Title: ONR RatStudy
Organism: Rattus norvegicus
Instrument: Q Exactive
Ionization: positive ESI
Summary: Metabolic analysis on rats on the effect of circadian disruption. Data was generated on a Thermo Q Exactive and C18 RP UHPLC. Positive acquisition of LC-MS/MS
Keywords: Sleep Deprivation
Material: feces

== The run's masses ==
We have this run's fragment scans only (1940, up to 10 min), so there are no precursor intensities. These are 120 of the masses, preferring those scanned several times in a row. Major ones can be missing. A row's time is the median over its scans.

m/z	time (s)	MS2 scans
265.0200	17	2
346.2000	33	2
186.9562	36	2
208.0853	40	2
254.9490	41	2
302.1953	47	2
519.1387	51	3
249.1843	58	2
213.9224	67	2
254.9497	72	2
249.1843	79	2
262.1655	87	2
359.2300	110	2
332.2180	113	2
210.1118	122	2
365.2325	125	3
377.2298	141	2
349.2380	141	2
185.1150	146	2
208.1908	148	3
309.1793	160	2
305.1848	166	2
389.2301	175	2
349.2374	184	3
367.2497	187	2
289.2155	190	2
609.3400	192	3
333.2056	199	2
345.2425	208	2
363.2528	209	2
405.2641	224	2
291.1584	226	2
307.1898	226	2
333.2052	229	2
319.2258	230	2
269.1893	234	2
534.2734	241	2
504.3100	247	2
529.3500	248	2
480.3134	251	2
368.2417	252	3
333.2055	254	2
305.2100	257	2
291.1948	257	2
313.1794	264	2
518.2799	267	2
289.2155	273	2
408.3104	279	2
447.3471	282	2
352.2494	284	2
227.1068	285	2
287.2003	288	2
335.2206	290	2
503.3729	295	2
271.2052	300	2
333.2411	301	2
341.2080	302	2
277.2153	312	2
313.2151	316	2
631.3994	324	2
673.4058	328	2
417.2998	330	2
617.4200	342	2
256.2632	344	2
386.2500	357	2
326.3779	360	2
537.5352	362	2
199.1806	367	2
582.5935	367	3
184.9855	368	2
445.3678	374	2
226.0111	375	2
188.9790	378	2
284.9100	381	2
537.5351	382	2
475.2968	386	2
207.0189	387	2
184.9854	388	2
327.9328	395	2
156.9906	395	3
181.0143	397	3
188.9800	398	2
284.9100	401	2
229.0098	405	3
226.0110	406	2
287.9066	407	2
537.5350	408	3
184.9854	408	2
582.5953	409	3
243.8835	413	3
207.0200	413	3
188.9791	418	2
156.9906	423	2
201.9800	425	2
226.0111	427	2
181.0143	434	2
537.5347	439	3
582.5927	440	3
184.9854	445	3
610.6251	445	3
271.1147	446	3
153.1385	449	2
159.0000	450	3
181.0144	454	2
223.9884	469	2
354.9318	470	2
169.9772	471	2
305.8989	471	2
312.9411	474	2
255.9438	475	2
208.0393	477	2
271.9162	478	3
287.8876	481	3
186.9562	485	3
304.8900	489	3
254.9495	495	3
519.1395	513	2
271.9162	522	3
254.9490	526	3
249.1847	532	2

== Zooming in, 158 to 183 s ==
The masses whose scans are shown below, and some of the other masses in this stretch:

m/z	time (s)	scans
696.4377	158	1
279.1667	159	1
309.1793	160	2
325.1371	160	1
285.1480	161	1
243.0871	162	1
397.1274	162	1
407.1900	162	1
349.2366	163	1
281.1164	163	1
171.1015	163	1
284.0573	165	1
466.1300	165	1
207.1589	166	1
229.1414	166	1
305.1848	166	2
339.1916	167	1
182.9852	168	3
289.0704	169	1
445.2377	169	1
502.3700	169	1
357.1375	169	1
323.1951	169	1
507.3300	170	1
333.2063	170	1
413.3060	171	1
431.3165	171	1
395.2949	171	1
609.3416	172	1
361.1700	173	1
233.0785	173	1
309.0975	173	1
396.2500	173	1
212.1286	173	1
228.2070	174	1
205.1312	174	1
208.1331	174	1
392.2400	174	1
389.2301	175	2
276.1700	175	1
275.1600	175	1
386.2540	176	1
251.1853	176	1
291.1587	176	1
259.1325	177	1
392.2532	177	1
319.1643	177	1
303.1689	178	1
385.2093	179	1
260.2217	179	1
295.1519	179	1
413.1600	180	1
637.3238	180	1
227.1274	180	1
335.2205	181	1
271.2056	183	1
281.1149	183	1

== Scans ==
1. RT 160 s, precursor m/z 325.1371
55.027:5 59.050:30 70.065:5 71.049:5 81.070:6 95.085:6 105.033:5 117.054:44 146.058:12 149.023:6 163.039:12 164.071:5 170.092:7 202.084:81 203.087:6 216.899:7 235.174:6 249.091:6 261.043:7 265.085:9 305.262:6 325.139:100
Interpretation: Fragments with one fitting formula: 117.054 C5H9O3+, 95.085 C7H11+, 81.070 C6H9+, 70.065 C4H8N+, 59.050 C3H7O+. Formula: undetermined. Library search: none.

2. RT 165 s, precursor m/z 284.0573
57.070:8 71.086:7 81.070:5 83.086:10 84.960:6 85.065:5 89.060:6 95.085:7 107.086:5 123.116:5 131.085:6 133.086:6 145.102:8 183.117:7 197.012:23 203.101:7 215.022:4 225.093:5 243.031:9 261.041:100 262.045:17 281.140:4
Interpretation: Fragments with one fitting formula: 145.102 C11H13+, 131.085 C10H11+, 95.085 C7H11+, 89.060 C4H9O2+, 83.086 C6H11+, 71.086 C5H11+, 57.070 C4H9+. Formula: undetermined. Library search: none.

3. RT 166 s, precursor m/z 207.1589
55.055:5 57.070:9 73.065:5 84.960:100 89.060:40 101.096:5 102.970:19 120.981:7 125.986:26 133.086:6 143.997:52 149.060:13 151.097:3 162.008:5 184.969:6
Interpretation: Composition C10H23O4+; not identified further. A better scan would help confirm this. Much of the strong signal is not assigned to this ion.

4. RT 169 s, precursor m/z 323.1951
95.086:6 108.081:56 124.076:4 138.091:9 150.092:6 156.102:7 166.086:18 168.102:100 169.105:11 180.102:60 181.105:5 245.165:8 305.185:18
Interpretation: Best ion formula, uncertain: C17H27N2O4+. Estimated probability 0.64.
Fragment ions:
  m/z 95.086 C7H11+
  m/z 108.081 C7H10N+
  m/z 124.076 C7H10NO+
  m/z 138.091 C8H12NO+
  m/z 150.092 C9H12NO+
  m/z 156.102 C8H14NO2+
  m/z 166.086 C9H12NO2+
  m/z 168.102 C9H14NO2+
  m/z 180.102 C10H14NO2+
  m/z 245.165 C15H21N2O+
  m/z 305.185 C17H25N2O3+

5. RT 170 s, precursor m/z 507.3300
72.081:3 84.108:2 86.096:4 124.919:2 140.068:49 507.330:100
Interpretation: Composition C27H48NaO7+; not identified further. Another ion of the same compound would help confirm this.

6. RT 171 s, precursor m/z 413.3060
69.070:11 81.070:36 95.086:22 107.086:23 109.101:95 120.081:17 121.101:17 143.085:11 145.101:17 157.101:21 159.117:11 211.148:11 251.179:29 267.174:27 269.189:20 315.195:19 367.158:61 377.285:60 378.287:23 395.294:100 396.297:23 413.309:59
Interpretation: Neutral losses: H2O to 395.294, 2 H2O to 377.285. Fragments with one fitting formula: 159.117 C12H15+, 157.101 C12H13+, 145.101 C11H13+, 143.085 C11H11+, 121.101 C9H13+, 120.081 C8H10N+, 109.101 C8H13+, 107.086 C8H11+, 95.086 C7H11+, 81.070 C6H9+, 69.070 C5H9+. Formula: undetermined. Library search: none.

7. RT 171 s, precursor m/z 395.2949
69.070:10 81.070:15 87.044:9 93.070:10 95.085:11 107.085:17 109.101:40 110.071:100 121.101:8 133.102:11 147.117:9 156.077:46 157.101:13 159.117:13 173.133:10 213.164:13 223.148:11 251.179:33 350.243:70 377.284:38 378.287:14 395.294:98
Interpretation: Composition C27H39O2+; not identified further. A better scan would help confirm this.

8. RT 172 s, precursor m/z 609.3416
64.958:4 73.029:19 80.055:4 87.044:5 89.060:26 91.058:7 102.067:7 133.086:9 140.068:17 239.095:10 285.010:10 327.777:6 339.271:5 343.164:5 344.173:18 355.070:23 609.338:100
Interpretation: Fragments with one fitting formula: 89.060 C4H9O2+, 87.044 C4H7O2+, 73.029 C3H5O2+. Formula: undetermined. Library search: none.

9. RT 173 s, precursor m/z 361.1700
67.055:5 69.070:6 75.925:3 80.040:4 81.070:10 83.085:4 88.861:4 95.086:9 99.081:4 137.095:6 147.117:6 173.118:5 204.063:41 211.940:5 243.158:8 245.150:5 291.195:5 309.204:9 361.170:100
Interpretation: Fragments with one fitting formula: 147.117 C11H15+, 95.086 C7H11+, 83.085 C6H11+, 81.070 C6H9+, 69.070 C5H9+, 67.055 C5H7+. Formula: undetermined. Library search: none.

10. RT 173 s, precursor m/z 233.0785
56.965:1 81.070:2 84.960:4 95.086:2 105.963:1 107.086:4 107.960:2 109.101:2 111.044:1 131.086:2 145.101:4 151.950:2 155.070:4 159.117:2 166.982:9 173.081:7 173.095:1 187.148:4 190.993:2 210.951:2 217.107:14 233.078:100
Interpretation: Best ion formula, uncertain: C11H14NaO4+. A better scan would help confirm this.

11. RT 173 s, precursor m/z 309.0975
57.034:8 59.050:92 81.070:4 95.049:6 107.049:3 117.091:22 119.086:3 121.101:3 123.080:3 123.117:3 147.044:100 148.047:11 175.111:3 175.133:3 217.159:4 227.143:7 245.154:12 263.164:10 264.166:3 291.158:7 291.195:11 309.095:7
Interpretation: Best ion formula, uncertain: C15H17O7+. Possibly formed in the source. Estimated probability 0.72.
Fragment ions:
  m/z 57.034 C3H5O+
  m/z 59.050 C3H7O+
  m/z 81.070 C6H9+
  m/z 95.049 C6H7O+
  m/z 147.044 C9H7O2+
  m/z 309.095 C15H17O7+ (precursor)

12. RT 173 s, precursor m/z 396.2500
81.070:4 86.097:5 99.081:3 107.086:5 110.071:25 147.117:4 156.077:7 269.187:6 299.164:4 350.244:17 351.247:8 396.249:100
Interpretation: Likely formula C20H33N3O5 ([M+H]+, ion C20H34N3O5+). Estimated probability 0.87.
Fragment ions:
  m/z 81.070 C6H9+
  m/z 86.097 C5H12N+
  m/z 99.081 C6H11O+
  m/z 107.086 C8H11+
  m/z 110.071 C5H8N3+
  m/z 147.117 C11H15+
  m/z 156.077 C6H10N3O2+
  m/z 269.187 C14H25N2O3+
  m/z 299.164 C19H23O3+
  m/z 350.244 C19H32N3O3+
  m/z 396.249 C20H34N3O5+ (precursor)
Candidates for C20H33N3O5 [M+H]+, with the chance of each:
  O=C(O)CCCCCCCCCCCCC(=O)NC(Cc1cnc[nH]1)C(=O)O (in silico) (0.15)
  CCCCCCCCCCOC(=O)CCC(=O)NC(Cc1cnc[nH]1)C(=O)O (in silico) (0.03)
  other (0.82)

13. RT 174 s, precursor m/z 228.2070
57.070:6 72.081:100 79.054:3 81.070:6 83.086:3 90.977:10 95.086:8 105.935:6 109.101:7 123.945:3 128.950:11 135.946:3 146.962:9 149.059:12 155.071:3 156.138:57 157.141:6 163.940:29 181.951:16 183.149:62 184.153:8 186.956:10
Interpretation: Best ion formula, uncertain: C12H26N3O+. Estimated probability 0.58.
Fragment ions:
  m/z 57.070 C4H9+
  m/z 72.081 C4H10N+
  m/z 81.070 C6H9+
  m/z 95.086 C7H11+
  m/z 109.101 C8H13+
  m/z 156.138 C9H18NO+
  m/z 183.149 C10H19N2O+

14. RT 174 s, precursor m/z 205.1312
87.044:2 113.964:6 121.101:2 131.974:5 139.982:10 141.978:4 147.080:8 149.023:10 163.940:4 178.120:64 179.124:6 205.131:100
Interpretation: Composition C10H18N2NaO+; not identified further. A better scan would help confirm this. Estimated probability 0.93.
Fragment ions:
  m/z 178.120 C9H17NNaO+
  m/z 205.131 C10H18N2NaO+ (precursor)

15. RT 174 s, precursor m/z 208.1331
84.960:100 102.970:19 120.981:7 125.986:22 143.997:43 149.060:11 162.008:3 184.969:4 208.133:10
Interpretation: Best ion formula, uncertain: C12H18NO2+. Much of the strong signal is not assigned to this ion.

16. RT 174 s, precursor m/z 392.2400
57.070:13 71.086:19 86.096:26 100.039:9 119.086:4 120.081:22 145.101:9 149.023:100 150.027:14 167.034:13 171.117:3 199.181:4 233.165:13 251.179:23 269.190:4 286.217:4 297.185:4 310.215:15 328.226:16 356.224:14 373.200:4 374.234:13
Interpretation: Likely formula C22H33NO5 ([M+H]+, ion C22H34NO5+). A better scan would help confirm this. Estimated probability 0.79.
Fragment ions:
  m/z 57.070 C4H9+
  m/z 71.086 C5H11+
  m/z 86.096 C5H12N+
  m/z 100.039 C4H6NO2+
  m/z 120.081 C8H10N+
  m/z 145.101 C11H13+
  m/z 149.023 C8H5O3+
  m/z 167.034 C8H7O4+
  m/z 251.179 C19H23+
  m/z 297.185 C20H25O2+
  m/z 310.215 C21H28NO+
  m/z 328.226 C21H30NO2+
  m/z 356.224 C22H30NO3+
  m/z 374.234 C22H32NO4+

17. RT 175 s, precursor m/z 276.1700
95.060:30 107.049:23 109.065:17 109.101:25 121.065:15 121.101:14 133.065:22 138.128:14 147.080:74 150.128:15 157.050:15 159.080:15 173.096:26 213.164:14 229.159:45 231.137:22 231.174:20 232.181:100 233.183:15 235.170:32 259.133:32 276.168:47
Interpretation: Neutral losses: CO2 to 232.181. Ranked ion formulas (unconfirmed): C15H22N3O2+, score 0.69. If right, neutral C15H21N3O2, [M+H]+. Assuming C15H22N3O2+: peaks explained: 232.181 C14H22N3+, 173.096 C12H13O+, 159.080 C11H11O+, 150.128 C10H16N+, 147.080 C10H11O+, 138.128 C9H16N+, 133.065 C9H9O+, 121.101 C9H13+, 121.065 C8H9O+, 109.101 C8H13+, 109.065 C7H9O+, 107.049 C7H7O+, 95.060 C5H7N2+. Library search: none.

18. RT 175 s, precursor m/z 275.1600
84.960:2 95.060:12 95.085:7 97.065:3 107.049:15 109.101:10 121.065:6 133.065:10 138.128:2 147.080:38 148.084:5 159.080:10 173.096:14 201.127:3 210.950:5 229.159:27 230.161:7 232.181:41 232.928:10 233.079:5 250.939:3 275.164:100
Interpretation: Fragments with one fitting formula: 138.128 C9H16N+, 109.101 C8H13+, 95.085 C7H11+, 95.060 C5H7N2+. Formula: undetermined. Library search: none.

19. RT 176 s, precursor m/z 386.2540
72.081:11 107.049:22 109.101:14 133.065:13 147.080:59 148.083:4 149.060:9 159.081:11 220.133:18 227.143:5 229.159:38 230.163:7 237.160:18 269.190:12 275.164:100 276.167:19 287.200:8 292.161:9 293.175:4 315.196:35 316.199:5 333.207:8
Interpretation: Likely formula C20H32O6 ([M+NH4]+, ion C20H36NO6+). A better scan would help confirm this. Estimated probability 0.72.
Fragment ions:
  m/z 107.049 C7H7O+
  m/z 109.101 C8H13+
  m/z 133.065 C9H9O+
  m/z 147.080 C10H11O+
  m/z 149.060 C9H9O2+
  m/z 159.081 C11H11O+
  m/z 269.190 C19H25O+
  m/z 275.164 C17H23O3+
  m/z 287.200 C19H27O2+
  m/z 293.175 C17H25O4+
  m/z 315.196 C20H27O3+
  m/z 333.207 C20H29O4+

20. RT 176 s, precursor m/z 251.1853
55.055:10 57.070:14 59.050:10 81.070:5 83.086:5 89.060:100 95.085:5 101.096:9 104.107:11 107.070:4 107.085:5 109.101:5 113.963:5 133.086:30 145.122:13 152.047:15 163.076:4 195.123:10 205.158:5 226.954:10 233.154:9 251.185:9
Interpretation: [M+H]+ of C12H26O5; best candidate, uncertain: Tetraethyleneglycol monobutyl ether, CCCCOCCOCCOCCOCCO. Estimated probability 0.65.
Fragment ions:
  m/z 55.055 C4H7+
  m/z 57.070 C4H9+
  m/z 59.050 C3H7O+
  m/z 81.070 C6H9+
  m/z 83.086 C6H11+
  m/z 89.060 C4H9O2+
  m/z 95.085 C7H11+
  m/z 101.096 C6H13O+
  m/z 107.085 C8H11+
  m/z 109.101 C8H13+
  m/z 133.086 C6H13O3+
  m/z 145.122 C8H17O2+
  m/z 195.123 C8H19O5+
  m/z 251.185 C12H27O5+ (precursor)
Candidates for C12H26O5 [M+H]+, with the chance of each:
  Tetraethyleneglycol monobutyl ether, CCCCOCCOCCOCCOCCO (0.65)
  other (0.35)

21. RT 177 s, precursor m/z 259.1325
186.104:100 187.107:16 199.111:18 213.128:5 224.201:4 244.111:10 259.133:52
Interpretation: Likely formula C16H18O3 ([M+H]+, ion C16H19O3+). Estimated probability 0.78.
Fragment ions:
  m/z 186.104 C13H14O+•
  m/z 199.111 C14H15O+
  m/z 213.128 C15H17O+
  m/z 259.133 C16H19O3+ (precursor)

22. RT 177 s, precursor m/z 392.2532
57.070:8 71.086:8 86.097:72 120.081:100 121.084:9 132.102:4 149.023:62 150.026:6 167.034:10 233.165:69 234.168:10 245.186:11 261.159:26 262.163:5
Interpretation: Likely formula C21H33N3O4 ([M+H]+, ion C21H34N3O4+). Estimated probability 0.96.
Fragment ions:
  m/z 57.070 C4H9+
  m/z 71.086 C5H11+
  m/z 86.097 C5H12N+
  m/z 120.081 C8H10N+
  m/z 149.023 C8H5O3+
  m/z 167.034 C8H7O4+
  m/z 233.165 C14H21N2O+
  m/z 245.186 C12H25N2O3+
  m/z 261.159 C15H21N2O2+
Candidates for C21H33N3O4 [M+H]+, with the chance of each:
  Ile-Phe-Ile, CCC(C)C(N)C(=O)NC(Cc1ccccc1)C(=O)NC(C(=O)O)C(C)CC (0.09)
  Leu-Phe-Ile, CCC(C)C(NC(=O)C(Cc1ccccc1)NC(=O)C(N)CC(C)C)C(=O)O (0.07)
  Leu-Phe-Leu, CC(C)CC(N)C(=O)NC(Cc1ccccc1)C(=O)NC(CC(C)C)C(=O)O (0.05)
  Ile-Phe-Leu, CCC(C)C(N)C(=O)NC(Cc1ccccc1)C(=O)NC(CC(C)C)C(=O)O (0.03)
  other (0.76)

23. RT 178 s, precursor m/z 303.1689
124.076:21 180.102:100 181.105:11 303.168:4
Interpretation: Best ion formula, uncertain: C17H23N2O3+. Estimated probability 0.53.
Fragment ions:
  m/z 124.076 C7H10NO+
  m/z 180.102 C10H14NO2+
  m/z 303.168 C17H23N2O3+ (precursor)

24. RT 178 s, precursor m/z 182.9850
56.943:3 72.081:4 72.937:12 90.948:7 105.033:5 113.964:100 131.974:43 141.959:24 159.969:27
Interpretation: Reads as inorganic or metal-containing ion. Estimated probability 0.80.

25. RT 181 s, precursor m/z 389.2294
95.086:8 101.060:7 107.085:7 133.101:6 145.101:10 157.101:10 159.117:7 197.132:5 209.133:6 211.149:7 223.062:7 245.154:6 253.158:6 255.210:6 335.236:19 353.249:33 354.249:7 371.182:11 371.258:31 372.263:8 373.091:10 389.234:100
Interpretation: Fragments with one fitting formula: 159.117 C12H15+, 157.101 C12H13+, 145.101 C11H13+, 133.101 C10H13+, 107.085 C8H11+, 95.086 C7H11+. Formula: undetermined. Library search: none.

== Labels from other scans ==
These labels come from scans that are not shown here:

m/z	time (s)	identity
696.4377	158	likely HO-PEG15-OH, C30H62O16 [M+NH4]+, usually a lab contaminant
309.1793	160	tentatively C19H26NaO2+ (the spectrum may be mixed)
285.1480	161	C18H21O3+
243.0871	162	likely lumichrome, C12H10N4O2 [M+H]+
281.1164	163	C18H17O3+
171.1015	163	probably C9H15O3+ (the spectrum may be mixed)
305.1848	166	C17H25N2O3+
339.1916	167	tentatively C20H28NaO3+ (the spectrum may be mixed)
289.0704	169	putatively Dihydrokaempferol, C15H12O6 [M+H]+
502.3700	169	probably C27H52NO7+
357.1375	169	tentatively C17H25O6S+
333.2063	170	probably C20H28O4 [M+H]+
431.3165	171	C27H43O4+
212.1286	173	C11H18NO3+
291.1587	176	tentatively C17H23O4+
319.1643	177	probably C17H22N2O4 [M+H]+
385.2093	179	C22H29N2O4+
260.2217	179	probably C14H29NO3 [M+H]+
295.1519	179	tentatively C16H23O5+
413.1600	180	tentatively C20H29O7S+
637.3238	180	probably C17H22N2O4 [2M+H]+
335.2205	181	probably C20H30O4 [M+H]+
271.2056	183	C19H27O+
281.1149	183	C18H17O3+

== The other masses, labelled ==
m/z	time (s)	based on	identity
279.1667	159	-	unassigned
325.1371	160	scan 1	unassigned
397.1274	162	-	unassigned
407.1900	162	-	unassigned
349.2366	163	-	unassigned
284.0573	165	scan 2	unassigned
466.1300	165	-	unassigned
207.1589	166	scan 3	probably C10H23O4+ (the spectrum may be mixed)
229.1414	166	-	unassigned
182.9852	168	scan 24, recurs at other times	probably an inorganic or metal-containing ion (perhaps background, or a peak's tail)
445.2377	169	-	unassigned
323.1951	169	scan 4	tentatively C17H27N2O4+
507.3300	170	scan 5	probably C27H48NaO7+
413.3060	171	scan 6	unassigned
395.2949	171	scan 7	probably C27H39O2+
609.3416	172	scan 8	unassigned
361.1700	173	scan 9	unassigned
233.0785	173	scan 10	tentatively C11H14NaO4+
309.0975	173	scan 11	tentatively C15H17O7+
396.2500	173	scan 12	probably C20H33N3O5 [M+H]+
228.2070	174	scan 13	tentatively C12H26N3O+
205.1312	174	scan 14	probably C10H18N2NaO+
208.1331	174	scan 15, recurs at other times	tentatively C12H18NO2+ (the spectrum may be mixed) (perhaps background, or a peak's tail)
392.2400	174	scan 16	probably C22H33NO5 [M+H]+
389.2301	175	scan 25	unassigned
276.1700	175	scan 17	unassigned
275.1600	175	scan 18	unassigned
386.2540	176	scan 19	probably C20H32O6 [M+NH4]+
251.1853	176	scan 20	tentatively Tetraethyleneglycol monobutyl ether, C12H26O5 [M+H]+, usually a lab contaminant
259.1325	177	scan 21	probably C16H18O3 [M+H]+
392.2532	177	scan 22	probably C21H33N3O4 [M+H]+
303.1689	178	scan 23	tentatively C17H23N2O3+
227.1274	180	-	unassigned